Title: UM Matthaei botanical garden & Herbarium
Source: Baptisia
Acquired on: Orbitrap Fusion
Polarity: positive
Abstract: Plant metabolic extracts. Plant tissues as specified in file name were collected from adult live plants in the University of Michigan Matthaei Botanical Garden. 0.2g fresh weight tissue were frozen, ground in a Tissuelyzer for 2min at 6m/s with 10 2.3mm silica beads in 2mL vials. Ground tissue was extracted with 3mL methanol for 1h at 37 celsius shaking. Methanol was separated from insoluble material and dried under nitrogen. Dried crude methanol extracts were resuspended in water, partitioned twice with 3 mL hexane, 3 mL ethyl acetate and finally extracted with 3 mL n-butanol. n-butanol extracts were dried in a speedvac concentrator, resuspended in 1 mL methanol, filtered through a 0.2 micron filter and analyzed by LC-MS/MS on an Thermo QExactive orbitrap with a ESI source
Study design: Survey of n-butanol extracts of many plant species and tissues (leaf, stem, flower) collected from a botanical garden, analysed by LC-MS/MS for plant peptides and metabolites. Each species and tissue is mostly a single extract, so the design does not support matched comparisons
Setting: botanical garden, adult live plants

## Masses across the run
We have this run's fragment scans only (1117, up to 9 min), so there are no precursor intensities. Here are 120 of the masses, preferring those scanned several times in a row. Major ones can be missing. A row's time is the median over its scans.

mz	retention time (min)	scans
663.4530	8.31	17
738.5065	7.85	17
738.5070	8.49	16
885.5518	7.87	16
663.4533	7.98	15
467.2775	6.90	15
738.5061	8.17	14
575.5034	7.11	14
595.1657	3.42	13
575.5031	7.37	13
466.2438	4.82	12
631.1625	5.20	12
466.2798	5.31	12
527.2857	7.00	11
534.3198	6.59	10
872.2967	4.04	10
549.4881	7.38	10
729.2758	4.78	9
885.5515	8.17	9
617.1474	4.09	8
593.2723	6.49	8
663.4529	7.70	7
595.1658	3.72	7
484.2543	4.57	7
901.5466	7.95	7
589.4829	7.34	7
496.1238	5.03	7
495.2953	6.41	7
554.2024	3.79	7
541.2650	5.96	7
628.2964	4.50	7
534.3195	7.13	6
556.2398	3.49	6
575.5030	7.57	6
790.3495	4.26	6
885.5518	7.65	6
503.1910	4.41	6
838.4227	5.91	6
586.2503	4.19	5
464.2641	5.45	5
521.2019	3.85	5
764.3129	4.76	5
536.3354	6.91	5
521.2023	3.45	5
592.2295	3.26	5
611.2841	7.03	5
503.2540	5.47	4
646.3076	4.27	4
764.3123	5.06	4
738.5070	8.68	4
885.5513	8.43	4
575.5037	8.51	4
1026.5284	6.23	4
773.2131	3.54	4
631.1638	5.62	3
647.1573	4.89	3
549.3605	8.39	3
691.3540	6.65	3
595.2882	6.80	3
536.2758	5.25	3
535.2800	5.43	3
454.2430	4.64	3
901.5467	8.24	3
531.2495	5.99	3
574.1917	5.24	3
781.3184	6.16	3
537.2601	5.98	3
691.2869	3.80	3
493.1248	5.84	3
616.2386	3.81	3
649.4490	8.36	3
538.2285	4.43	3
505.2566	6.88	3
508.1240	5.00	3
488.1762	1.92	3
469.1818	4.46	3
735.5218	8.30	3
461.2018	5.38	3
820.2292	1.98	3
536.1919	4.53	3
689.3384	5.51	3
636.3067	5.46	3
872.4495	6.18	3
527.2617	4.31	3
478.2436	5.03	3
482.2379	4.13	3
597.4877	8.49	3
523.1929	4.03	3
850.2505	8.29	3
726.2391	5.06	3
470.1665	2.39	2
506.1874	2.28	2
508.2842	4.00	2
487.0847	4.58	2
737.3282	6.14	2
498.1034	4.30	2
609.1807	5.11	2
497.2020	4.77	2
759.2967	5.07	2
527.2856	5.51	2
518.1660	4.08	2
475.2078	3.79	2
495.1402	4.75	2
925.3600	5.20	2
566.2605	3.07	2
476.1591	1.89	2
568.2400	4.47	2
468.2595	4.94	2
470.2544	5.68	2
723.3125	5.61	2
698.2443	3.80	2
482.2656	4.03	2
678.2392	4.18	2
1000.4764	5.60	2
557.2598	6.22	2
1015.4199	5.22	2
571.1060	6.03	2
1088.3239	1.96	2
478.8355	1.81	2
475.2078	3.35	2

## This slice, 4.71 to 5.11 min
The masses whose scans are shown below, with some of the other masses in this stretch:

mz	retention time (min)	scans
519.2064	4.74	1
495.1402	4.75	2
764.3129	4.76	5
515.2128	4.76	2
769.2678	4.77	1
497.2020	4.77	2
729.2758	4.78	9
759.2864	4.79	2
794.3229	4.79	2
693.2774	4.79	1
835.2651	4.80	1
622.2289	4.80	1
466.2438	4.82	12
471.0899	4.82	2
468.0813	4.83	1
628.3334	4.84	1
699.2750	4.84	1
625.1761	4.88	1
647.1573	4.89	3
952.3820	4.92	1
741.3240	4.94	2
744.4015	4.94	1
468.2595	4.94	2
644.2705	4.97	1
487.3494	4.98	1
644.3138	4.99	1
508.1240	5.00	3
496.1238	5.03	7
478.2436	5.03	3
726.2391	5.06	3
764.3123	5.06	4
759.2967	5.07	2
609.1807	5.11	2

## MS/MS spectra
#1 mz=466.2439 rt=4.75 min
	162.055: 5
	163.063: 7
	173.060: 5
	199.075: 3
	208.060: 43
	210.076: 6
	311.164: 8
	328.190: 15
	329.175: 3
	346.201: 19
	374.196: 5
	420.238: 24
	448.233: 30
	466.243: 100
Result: Ion C24H36NO8+, likely [M+H]+ of C24H35NO8; structure open. (p = 0.89).
Peak assignments:
m/z 466.243 C24H36NO8+ precursor
m/z 448.233 C24H34NO7+ loss of H2O
m/z 420.238 C23H34NO6+ loss of CH2O2
m/z 374.196 C21H28NO5+ loss of C3H8O3
m/z 346.201 C20H28NO4+ loss of C4H8O4
m/z 329.175 C20H25O4+ loss of C4H11NO4
m/z 328.190 C20H26NO3+ loss of C4H10O5
m/z 210.076 C10H12NO4+
m/z 208.060 C10H10NO4+
m/z 199.075 C13H11O2+
m/z 173.060 C11H9O2+
m/z 163.063 C9H9NO2+•
m/z 162.055 C9H8NO2+

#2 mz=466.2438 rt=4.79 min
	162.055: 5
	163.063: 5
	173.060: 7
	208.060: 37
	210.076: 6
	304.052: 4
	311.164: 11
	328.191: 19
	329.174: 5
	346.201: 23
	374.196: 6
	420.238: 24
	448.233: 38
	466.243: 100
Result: Ion C24H36NO8+, likely [M+H]+ of C24H35NO8; structure open. (p = 0.89).
Peak assignments:
m/z 466.243 C24H36NO8+ precursor
m/z 448.233 C24H34NO7+ loss of H2O
m/z 420.238 C23H34NO6+ loss of CH2O2
m/z 374.196 C21H28NO5+ loss of C3H8O3
m/z 346.201 C20H28NO4+ loss of C4H8O4
m/z 329.174 C20H25O4+ loss of C4H11NO4
m/z 328.191 C20H26NO3+ loss of C4H10O5
m/z 210.076 C10H12NO4+
m/z 208.060 C10H10NO4+
m/z 173.060 C11H9O2+
m/z 163.063 C9H9NO2+•
m/z 162.055 C9H8NO2+

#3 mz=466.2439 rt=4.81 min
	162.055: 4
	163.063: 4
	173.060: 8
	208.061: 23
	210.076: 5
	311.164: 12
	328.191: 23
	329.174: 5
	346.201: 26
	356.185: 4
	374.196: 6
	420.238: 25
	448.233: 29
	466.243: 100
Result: Ion C24H36NO8+, likely [M+H]+ of C24H35NO8; structure open. (p = 0.89).
Peak assignments:
m/z 466.243 C24H36NO8+ precursor
m/z 448.233 C24H34NO7+ loss of H2O
m/z 420.238 C23H34NO6+ loss of CH2O2
m/z 374.196 C21H28NO5+ loss of C3H8O3
m/z 356.185 C21H26NO4+
m/z 346.201 C20H28NO4+ loss of C4H8O4
m/z 329.174 C20H25O4+ loss of C4H11NO4
m/z 328.191 C20H26NO3+ loss of C4H10O5
m/z 210.076 C10H12NO4+
m/z 208.061 C10H10NO4+
m/z 173.060 C11H9O2+
m/z 163.063 C9H9NO2+•
m/z 162.055 C9H8NO2+

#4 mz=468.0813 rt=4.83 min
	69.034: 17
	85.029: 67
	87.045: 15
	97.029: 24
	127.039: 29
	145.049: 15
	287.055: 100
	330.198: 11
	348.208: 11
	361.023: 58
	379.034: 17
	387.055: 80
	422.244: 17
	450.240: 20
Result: Fragments with one fitting formula: 145.049 C6H9O4+, 127.039 C6H7O3+, 97.029 C5H5O2+, 87.045 C4H7O2+, 85.029 C4H5O2+.

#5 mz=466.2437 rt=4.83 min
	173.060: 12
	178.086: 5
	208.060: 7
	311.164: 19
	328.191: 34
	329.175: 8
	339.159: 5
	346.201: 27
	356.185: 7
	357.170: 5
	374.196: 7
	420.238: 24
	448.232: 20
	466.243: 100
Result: Ion C24H36NO8+, likely [M+H]+ of C24H35NO8; structure open. (p = 0.88).
Peak assignments:
m/z 466.243 C24H36NO8+ precursor
m/z 448.232 C24H34NO7+ loss of H2O
m/z 420.238 C23H34NO6+ loss of CH2O2
m/z 374.196 C21H28NO5+ loss of C3H8O3
m/z 357.170 C21H25O5+
m/z 356.185 C21H26NO4+
m/z 346.201 C20H28NO4+ loss of C4H8O4
m/z 339.159 C21H23O4+
m/z 329.175 C20H25O4+ loss of C4H11NO4
m/z 328.191 C20H26NO3+ loss of C4H10O5
m/z 208.060 C10H10NO4+
m/z 178.086 C10H12NO2+
m/z 173.060 C11H9O2+

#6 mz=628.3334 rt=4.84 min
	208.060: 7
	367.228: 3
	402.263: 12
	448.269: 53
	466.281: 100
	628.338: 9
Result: Tentative composition C31H50NO12+. (p = 0.74).
Peak assignments:
m/z 628.338 C31H50NO12+ precursor
m/z 466.281 C25H40NO7+ loss of C6H10O5
m/z 448.269 C25H38NO6+ loss of C6H12O6
m/z 402.263 C24H36NO4+
m/z 208.060 C10H10NO4+

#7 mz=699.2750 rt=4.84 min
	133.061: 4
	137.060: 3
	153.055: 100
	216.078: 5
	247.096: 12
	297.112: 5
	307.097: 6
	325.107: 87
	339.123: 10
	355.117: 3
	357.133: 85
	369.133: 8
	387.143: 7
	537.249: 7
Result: Fragments with one fitting formula: 153.055 C8H9O3+. Formula candidates: C35H43N2O13+, score 0.12.

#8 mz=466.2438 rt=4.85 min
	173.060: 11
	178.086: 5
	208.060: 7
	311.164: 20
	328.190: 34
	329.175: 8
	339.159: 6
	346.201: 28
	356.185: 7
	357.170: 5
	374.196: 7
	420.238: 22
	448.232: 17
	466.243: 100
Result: Ion C24H36NO8+, likely [M+H]+ of C24H35NO8; structure open. (p = 0.88).
Peak assignments:
m/z 466.243 C24H36NO8+ precursor
m/z 448.232 C24H34NO7+ loss of H2O
m/z 420.238 C23H34NO6+ loss of CH2O2
m/z 374.196 C21H28NO5+ loss of C3H8O3
m/z 357.170 C21H25O5+
m/z 356.185 C21H26NO4+
m/z 346.201 C20H28NO4+ loss of C4H8O4
m/z 339.159 C21H23O4+
m/z 329.175 C20H25O4+ loss of C4H11NO4
m/z 328.190 C20H26NO3+ loss of C4H10O5
m/z 208.060 C10H10NO4+
m/z 178.086 C10H12NO2+
m/z 173.060 C11H9O2+

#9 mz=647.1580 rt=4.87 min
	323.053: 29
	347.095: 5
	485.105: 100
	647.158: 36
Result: Ion C28H32NaO16+, likely [M+Na]+ of C28H32O16; structure open. (p = 0.99).
Peak assignments:
m/z 647.158 C28H32NaO16+ precursor
m/z 485.105 C22H22NaO11+ loss of C6H10O5
m/z 347.095 C12H20NaO10+
m/z 323.053 C16H12NaO6+

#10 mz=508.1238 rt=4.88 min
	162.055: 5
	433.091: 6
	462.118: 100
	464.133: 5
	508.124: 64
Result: Level 4: C26H22NO10+.
Peak assignments:
m/z 508.124 C26H22NO10+ precursor
m/z 464.133 C25H22NO8+ loss of CO2
m/z 462.118 C25H20NO8+ loss of CH2O2
m/z 433.091 C24H17O8+ loss of C2H5NO2
m/z 162.055 C9H8NO2+

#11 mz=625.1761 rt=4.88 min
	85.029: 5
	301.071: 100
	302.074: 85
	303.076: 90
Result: Comes out with scan 9, and the two masses fit one molecule, C28H32O16, as [M+Na]+ there and [M+H]+ here. So this ion is probably C28H33O16+.

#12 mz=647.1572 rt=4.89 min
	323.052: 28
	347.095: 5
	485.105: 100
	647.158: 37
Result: Ion C28H32NaO16+, likely [M+Na]+ of C28H32O16; structure open. (p = 0.99).
Peak assignments:
m/z 647.158 C28H32NaO16+ precursor
m/z 485.105 C22H22NaO11+ loss of C6H10O5
m/z 347.095 C12H20NaO10+
m/z 323.052 C16H12NaO6+

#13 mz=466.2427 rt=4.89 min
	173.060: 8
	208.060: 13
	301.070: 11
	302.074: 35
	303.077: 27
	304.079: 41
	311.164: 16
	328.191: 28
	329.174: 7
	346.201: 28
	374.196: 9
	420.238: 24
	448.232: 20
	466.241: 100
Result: Ion C24H36NO8+, likely [M+H]+ of C24H35NO8; structure open. (p = 0.84).
Peak assignments:
m/z 466.241 C24H36NO8+ precursor
m/z 448.232 C24H34NO7+ loss of H2O
m/z 420.238 C23H34NO6+ loss of CH2O2
m/z 374.196 C21H28NO5+ loss of C3H8O3
m/z 346.201 C20H28NO4+ loss of C4H8O4
m/z 329.174 C20H25O4+ loss of C4H11NO4
m/z 328.191 C20H26NO3+ loss of C4H10O5
m/z 208.060 C10H10NO4+
m/z 173.060 C11H9O2+

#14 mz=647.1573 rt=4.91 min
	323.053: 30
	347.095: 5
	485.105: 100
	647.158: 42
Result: Ion C28H32NaO16+, likely [M+Na]+ of C28H32O16; structure open. (p = 0.99).
Peak assignments:
m/z 647.158 C28H32NaO16+ precursor
m/z 485.105 C22H22NaO11+ loss of C6H10O5
m/z 347.095 C12H20NaO10+
m/z 323.053 C16H12NaO6+

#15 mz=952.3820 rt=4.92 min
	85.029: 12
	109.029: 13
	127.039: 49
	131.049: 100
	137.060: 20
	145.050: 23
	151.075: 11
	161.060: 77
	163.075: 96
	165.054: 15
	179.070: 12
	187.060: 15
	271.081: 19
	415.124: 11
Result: Fragments with one fitting formula: 145.050 C6H9O4+, 127.039 C6H7O3+, 109.029 C6H5O2+.

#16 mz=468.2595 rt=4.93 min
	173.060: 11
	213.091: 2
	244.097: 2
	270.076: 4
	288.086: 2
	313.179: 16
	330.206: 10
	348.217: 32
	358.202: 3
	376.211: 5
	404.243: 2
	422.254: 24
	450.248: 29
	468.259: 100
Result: Tentative composition C24H38NO8+. (p = 0.70).
Peak assignments:
m/z 468.259 C24H38NO8+ precursor
m/z 450.248 C24H36NO7+ loss of H2O
m/z 422.254 C23H36NO6+ loss of CH2O2
m/z 404.243 C23H34NO5+ loss of CH2O2 + H2O
m/z 376.211 C21H30NO5+ loss of C3H8O3
m/z 358.202 C21H28NO4+
m/z 348.217 C20H30NO4+ loss of C4H8O4
m/z 330.206 C20H28NO3+ loss of C4H10O5
m/z 244.097 C14H14NO3+
m/z 213.091 C14H13O2+
m/z 173.060 C11H9O2+

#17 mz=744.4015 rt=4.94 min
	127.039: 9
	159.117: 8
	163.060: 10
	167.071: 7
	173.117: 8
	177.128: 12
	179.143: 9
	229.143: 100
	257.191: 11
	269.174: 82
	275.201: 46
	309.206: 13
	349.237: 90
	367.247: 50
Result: Ion C33H62NO17+, likely [M+NH4]+ of C33H58O17; structure open. (p = 0.81).
Peak assignments:
m/z 367.247 C21H35O5+
m/z 349.237 C21H33O4+
m/z 309.206 C18H29O4+
m/z 275.201 C18H27O2+
m/z 269.174 C15H25O4+
m/z 257.191 C18H25O+
m/z 229.143 C12H21O4+
m/z 179.143 C12H19O+
m/z 177.128 C12H17O+
m/z 173.117 C9H17O3+
m/z 167.071 C9H11O3+
m/z 163.060 C6H11O5+
m/z 159.117 C12H15+
m/z 127.039 C6H7O3+

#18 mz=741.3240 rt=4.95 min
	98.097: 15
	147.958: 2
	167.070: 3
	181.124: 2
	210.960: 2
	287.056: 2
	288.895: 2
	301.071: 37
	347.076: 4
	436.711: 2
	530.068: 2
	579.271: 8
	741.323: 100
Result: Neutral losses: C6H10O5 to 579.271. Fragments with one fitting formula: 98.097 C6H12N+.

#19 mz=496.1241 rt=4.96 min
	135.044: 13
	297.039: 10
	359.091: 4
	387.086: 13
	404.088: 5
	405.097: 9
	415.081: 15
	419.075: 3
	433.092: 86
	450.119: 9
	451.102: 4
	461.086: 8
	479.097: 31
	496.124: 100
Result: Ion C25H22NO10+, likely [M+H]+ of C25H21NO10; structure open. (p = 0.92).
Peak assignments:
m/z 496.124 C25H22NO10+ precursor
m/z 479.097 C25H19O10+ loss of NH3
m/z 461.086 C25H17O9+ loss of H2O + NH3
m/z 451.102 C24H19O9+ loss of CH3NO
m/z 450.119 C24H20NO8+ loss of CH2O2
m/z 433.092 C24H17O8+ loss of CH5NO2
m/z 415.081 C24H15O7+
m/z 405.097 C23H17O7+ loss of C2H5NO3
m/z 387.086 C23H15O6+ loss of C2H7NO4
m/z 359.091 C22H15O5+ loss of C3H7NO5
m/z 297.039 C16H9O6+ loss of C9H13NO4
m/z 135.044 C8H7O2+

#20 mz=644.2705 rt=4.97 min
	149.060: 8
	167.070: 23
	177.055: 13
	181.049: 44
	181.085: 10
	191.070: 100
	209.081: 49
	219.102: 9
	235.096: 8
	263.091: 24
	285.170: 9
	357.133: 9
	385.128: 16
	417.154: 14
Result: Ion C33H42NO12+, likely [M+NH4]+ of C33H38O12; structure open. (p = 0.74).
Peak assignments:
m/z 417.154 C22H25O8+
m/z 385.128 C21H21O7+
m/z 357.133 C20H21O6+
m/z 285.170 C15H25O5+
m/z 263.091 C14H15O5+
m/z 235.096 C13H15O4+
m/z 219.102 C13H15O3+
m/z 209.081 C11H13O4+
m/z 191.070 C11H11O3+
m/z 181.085 C10H13O3+
m/z 181.049 C9H9O4+
m/z 177.055 C10H9O3+
m/z 167.070 C9H11O3+
m/z 149.060 C9H9O2+

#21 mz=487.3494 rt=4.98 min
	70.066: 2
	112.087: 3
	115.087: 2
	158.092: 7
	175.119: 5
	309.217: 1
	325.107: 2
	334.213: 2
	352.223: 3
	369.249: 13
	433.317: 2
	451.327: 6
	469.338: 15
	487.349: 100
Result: Ion C24H47N4O6+, likely [M+H]+ of C24H46N4O6; structure open. (p = 0.96). Class: Carboxylic acids and derivatives.
Peak assignments:
m/z 487.349 C24H47N4O6+ precursor
m/z 469.338 C24H45N4O5+ loss of H2O
m/z 451.327 C24H43N4O4+ loss of 2 H2O
m/z 433.317 C24H41N4O3+ loss of 3 H2O
m/z 369.249 C18H33N4O4+ loss of C6H14O2
m/z 309.217 C17H29N2O3+ loss of C7H18N2O3
m/z 175.119 C6H15N4O2+
m/z 158.092 C6H12N3O2+
m/z 115.087 C5H11N2O+
m/z 112.087 C5H10N3+
m/z 70.066 C4H8N+

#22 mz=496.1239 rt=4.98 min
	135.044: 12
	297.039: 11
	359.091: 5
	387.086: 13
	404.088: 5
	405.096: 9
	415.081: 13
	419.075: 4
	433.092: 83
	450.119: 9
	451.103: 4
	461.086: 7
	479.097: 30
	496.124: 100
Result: Ion C25H22NO10+, likely [M+H]+ of C25H21NO10; structure open. (p = 0.92).
Peak assignments:
m/z 496.124 C25H22NO10+ precursor
m/z 479.097 C25H19O10+ loss of NH3
m/z 461.086 C25H17O9+ loss of H2O + NH3
m/z 451.103 C24H19O9+ loss of CH3NO
m/z 450.119 C24H20NO8+ loss of CH2O2
m/z 433.092 C24H17O8+ loss of CH5NO2
m/z 419.075 C23H15O8+ loss of C2H7NO2
m/z 415.081 C24H15O7+
m/z 405.096 C23H17O7+ loss of C2H5NO3
m/z 387.086 C23H15O6+ loss of C2H7NO4
m/z 359.091 C22H15O5+ loss of C3H7NO5
m/z 297.039 C16H9O6+ loss of C9H13NO4
m/z 135.044 C8H7O2+

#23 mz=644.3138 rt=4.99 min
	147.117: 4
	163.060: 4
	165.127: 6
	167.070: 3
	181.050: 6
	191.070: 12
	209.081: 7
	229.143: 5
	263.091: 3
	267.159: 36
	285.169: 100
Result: Fragments with one fitting formula: 165.127 C11H17O+.

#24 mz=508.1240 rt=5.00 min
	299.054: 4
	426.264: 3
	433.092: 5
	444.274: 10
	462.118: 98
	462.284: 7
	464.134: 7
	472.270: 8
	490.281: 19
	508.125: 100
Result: Neutral losses: CH2O2 to 462.118. Formula candidates: C26H22NO10+, score 0.78. If C26H22NO10+: fragment formulas: 464.134 C25H22NO8+, 462.118 C25H20NO8+, 433.092 C24H17O8+.

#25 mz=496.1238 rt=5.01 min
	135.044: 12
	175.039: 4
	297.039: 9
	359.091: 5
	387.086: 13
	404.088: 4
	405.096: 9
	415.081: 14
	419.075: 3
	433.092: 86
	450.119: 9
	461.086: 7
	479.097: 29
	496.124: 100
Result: Ion C25H22NO10+, likely [M+H]+ of C25H21NO10; structure open. (p = 0.92).
Peak assignments:
m/z 496.124 C25H22NO10+ precursor
m/z 479.097 C25H19O10+ loss of NH3
m/z 461.086 C25H17O9+ loss of H2O + NH3
m/z 450.119 C24H20NO8+ loss of CH2O2
m/z 433.092 C24H17O8+ loss of CH5NO2
m/z 415.081 C24H15O7+
m/z 405.096 C23H17O7+ loss of C2H5NO3
m/z 387.086 C23H15O6+ loss of C2H7NO4
m/z 359.091 C22H15O5+ loss of C3H7NO5
m/z 297.039 C16H9O6+ loss of C9H13NO4
m/z 175.039 C10H7O3+
m/z 135.044 C8H7O2+

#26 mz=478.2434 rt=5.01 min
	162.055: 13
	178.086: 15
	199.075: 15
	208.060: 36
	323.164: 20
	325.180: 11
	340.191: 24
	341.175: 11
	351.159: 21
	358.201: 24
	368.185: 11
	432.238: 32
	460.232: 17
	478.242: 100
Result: Ion C25H36NO8+, likely [M+H]+ of C25H35NO8; structure open. (p = 0.83).
Peak assignments:
m/z 478.242 C25H36NO8+ precursor
m/z 460.232 C25H34NO7+ loss of H2O
m/z 432.238 C24H34NO6+ loss of CH2O2
m/z 368.185 C22H26NO4+
m/z 358.201 C21H28NO4+ loss of C4H8O4
m/z 351.159 C22H23O4+
m/z 341.175 C21H25O4+ loss of C4H11NO4
m/z 340.191 C21H26NO3+ loss of C4H10O5
m/z 325.180 C21H25O3+ loss of C4H11NO5
m/z 208.060 C10H10NO4+
m/z 199.075 C13H11O2+
m/z 178.086 C10H12NO2+
m/z 162.055 C9H8NO2+

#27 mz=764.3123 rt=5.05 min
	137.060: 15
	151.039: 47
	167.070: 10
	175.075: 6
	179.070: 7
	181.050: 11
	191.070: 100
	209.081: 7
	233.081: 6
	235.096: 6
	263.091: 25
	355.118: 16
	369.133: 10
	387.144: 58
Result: Tentatively COc1cc(C2OC(c3cc(OC)c(OC(CO)C(O)c4ccc(OC5OC(CO)C(O)C(O)C5O)c(OC)c4)c(OC)c3)C3COCC23)ccc1O or a related isomer (C37H46O16, [M+NH4]+). (p = 0.52).
Peak assignments:
m/z 387.144 C21H23O7+
m/z 369.133 C21H21O6+
m/z 355.118 C20H19O6+
m/z 263.091 C14H15O5+
m/z 235.096 C13H15O4+
m/z 233.081 C13H13O4+
m/z 209.081 C11H13O4+
m/z 191.070 C11H11O3+
m/z 181.050 C9H9O4+
m/z 179.070 C10H11O3+
m/z 175.075 C11H11O2+
m/z 167.070 C9H11O3+
m/z 151.039 C8H7O3+
m/z 137.060 C8H9O2+

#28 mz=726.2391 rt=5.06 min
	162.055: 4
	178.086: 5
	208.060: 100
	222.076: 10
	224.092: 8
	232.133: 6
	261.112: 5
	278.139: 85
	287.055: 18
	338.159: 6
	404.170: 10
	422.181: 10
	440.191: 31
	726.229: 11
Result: Formula candidates: C36H40NO15+, score 0.60. If C36H40NO15+: peaks explained: 440.191 C21H30NO9+, 422.181 C21H28NO8+, 404.170 C21H26NO7+, 338.159 C17H24NO6+, 287.055 C15H11O6+, 278.139 C15H20NO4+, 261.112 C15H17O4+, 232.133 C14H18NO2+, 224.092 C11H14NO4+, 222.076 C11H12NO4+, 208.060 C10H10NO4+, 178.086 C10H12NO2+, 162.055 C9H8NO2+.

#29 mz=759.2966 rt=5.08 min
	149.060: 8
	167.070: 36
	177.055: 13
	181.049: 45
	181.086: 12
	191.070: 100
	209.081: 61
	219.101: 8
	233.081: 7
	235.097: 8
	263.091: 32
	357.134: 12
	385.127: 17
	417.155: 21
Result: Tentative composition C40H48NaO13+. This ion alone may not settle the call. (p = 0.68).
Peak assignments:
m/z 417.155 C22H25O8+
m/z 357.134 C20H21O6+
m/z 263.091 C14H15O5+
m/z 235.097 C13H15O4+
m/z 233.081 C13H13O4+
m/z 219.101 C13H15O3+
m/z 209.081 C11H13O4+
m/z 191.070 C11H11O3+
m/z 181.086 C10H13O3+
m/z 181.049 C9H9O4+
m/z 177.055 C10H9O3+
m/z 167.070 C9H11O3+
m/z 149.060 C9H9O2+

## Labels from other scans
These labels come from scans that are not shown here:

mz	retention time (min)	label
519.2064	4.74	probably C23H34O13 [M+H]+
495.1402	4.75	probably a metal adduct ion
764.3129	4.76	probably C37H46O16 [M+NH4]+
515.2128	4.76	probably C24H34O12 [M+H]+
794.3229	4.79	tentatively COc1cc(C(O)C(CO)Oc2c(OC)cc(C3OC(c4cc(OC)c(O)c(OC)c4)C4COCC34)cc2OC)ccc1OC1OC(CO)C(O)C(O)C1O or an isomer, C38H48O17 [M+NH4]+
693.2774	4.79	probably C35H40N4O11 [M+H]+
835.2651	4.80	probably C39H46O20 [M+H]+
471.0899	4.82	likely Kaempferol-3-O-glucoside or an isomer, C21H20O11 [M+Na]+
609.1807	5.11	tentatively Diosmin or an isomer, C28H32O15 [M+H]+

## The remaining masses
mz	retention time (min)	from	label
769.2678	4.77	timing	probably [M+Na]+ of the molecule that gives 764.3129 (C37H46O16)
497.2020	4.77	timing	probably [M+H-H2O]+ of the molecule that gives 515.2128 (C24H34O12)
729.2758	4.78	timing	probably [M+H-H2O]+ of the molecule that gives 764.3129 (C37H46O16)
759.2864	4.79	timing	probably [M+H-H2O]+ of the molecule that gives 794.3229 (C38H48O17)
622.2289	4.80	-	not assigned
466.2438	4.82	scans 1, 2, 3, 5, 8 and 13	probably C24H35NO8 [M+H]+
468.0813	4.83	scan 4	not assigned
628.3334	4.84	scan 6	tentatively C31H50NO12+
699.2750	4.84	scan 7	not assigned
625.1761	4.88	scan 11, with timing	probably [M+H]+ of the molecule that gives 647.1573 (C28H32O16)
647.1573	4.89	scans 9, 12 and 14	probably C28H32O16 [M+Na]+
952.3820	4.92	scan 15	not assigned
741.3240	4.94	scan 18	not assigned
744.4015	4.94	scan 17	probably C33H58O17 [M+NH4]+
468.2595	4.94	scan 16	tentatively C24H38NO8+
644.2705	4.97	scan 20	probably C33H38O12 [M+NH4]+
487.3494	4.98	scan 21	probably C24H46N4O6 [M+H]+
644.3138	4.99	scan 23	not assigned
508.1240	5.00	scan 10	C26H22NO10+
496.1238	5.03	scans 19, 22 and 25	probably C25H21NO10 [M+H]+
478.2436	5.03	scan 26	probably C25H35NO8 [M+H]+
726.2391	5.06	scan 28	not assigned
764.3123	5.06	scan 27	tentatively COc1cc(C2OC(c3cc(OC)c(OC(CO)C(O)c4ccc(OC5OC(CO)C(O)C(O)C5O)c(OC)c4)c(OC)c3)C3COCC23)ccc1O or an isomer, C37H46O16 [M+NH4]+
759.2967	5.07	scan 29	tentatively C40H48NaO13+

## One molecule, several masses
- At 4.76 min, 3 masses probably come from one molecule, C37H46O16: 764.3129 [M+NH4]+, 769.2678 [M+Na]+ and 729.2758 [M+H-H2O]+.
- At 4.76 min, 2 masses probably come from one molecule, C24H34O12: 515.2128 [M+H]+ and 497.2020 [M+H-H2O]+.
- At 4.79 min, 2 masses probably come from one molecule, tentatively COc1cc(C(O)C(CO)Oc2c(OC)cc(C3OC(c4cc(OC)c(O)c(OC)c4)C4COCC34)cc2OC)ccc1OC1OC(CO)C(O)C(O)C1O or an isomer (C38H48O17): 794.3229 [M+NH4]+ and 759.2864 [M+H-H2O]+.
- At 4.89 min, 2 masses probably come from one molecule, C28H32O16: 647.1573 [M+Na]+ and 625.1761 [M+H]+.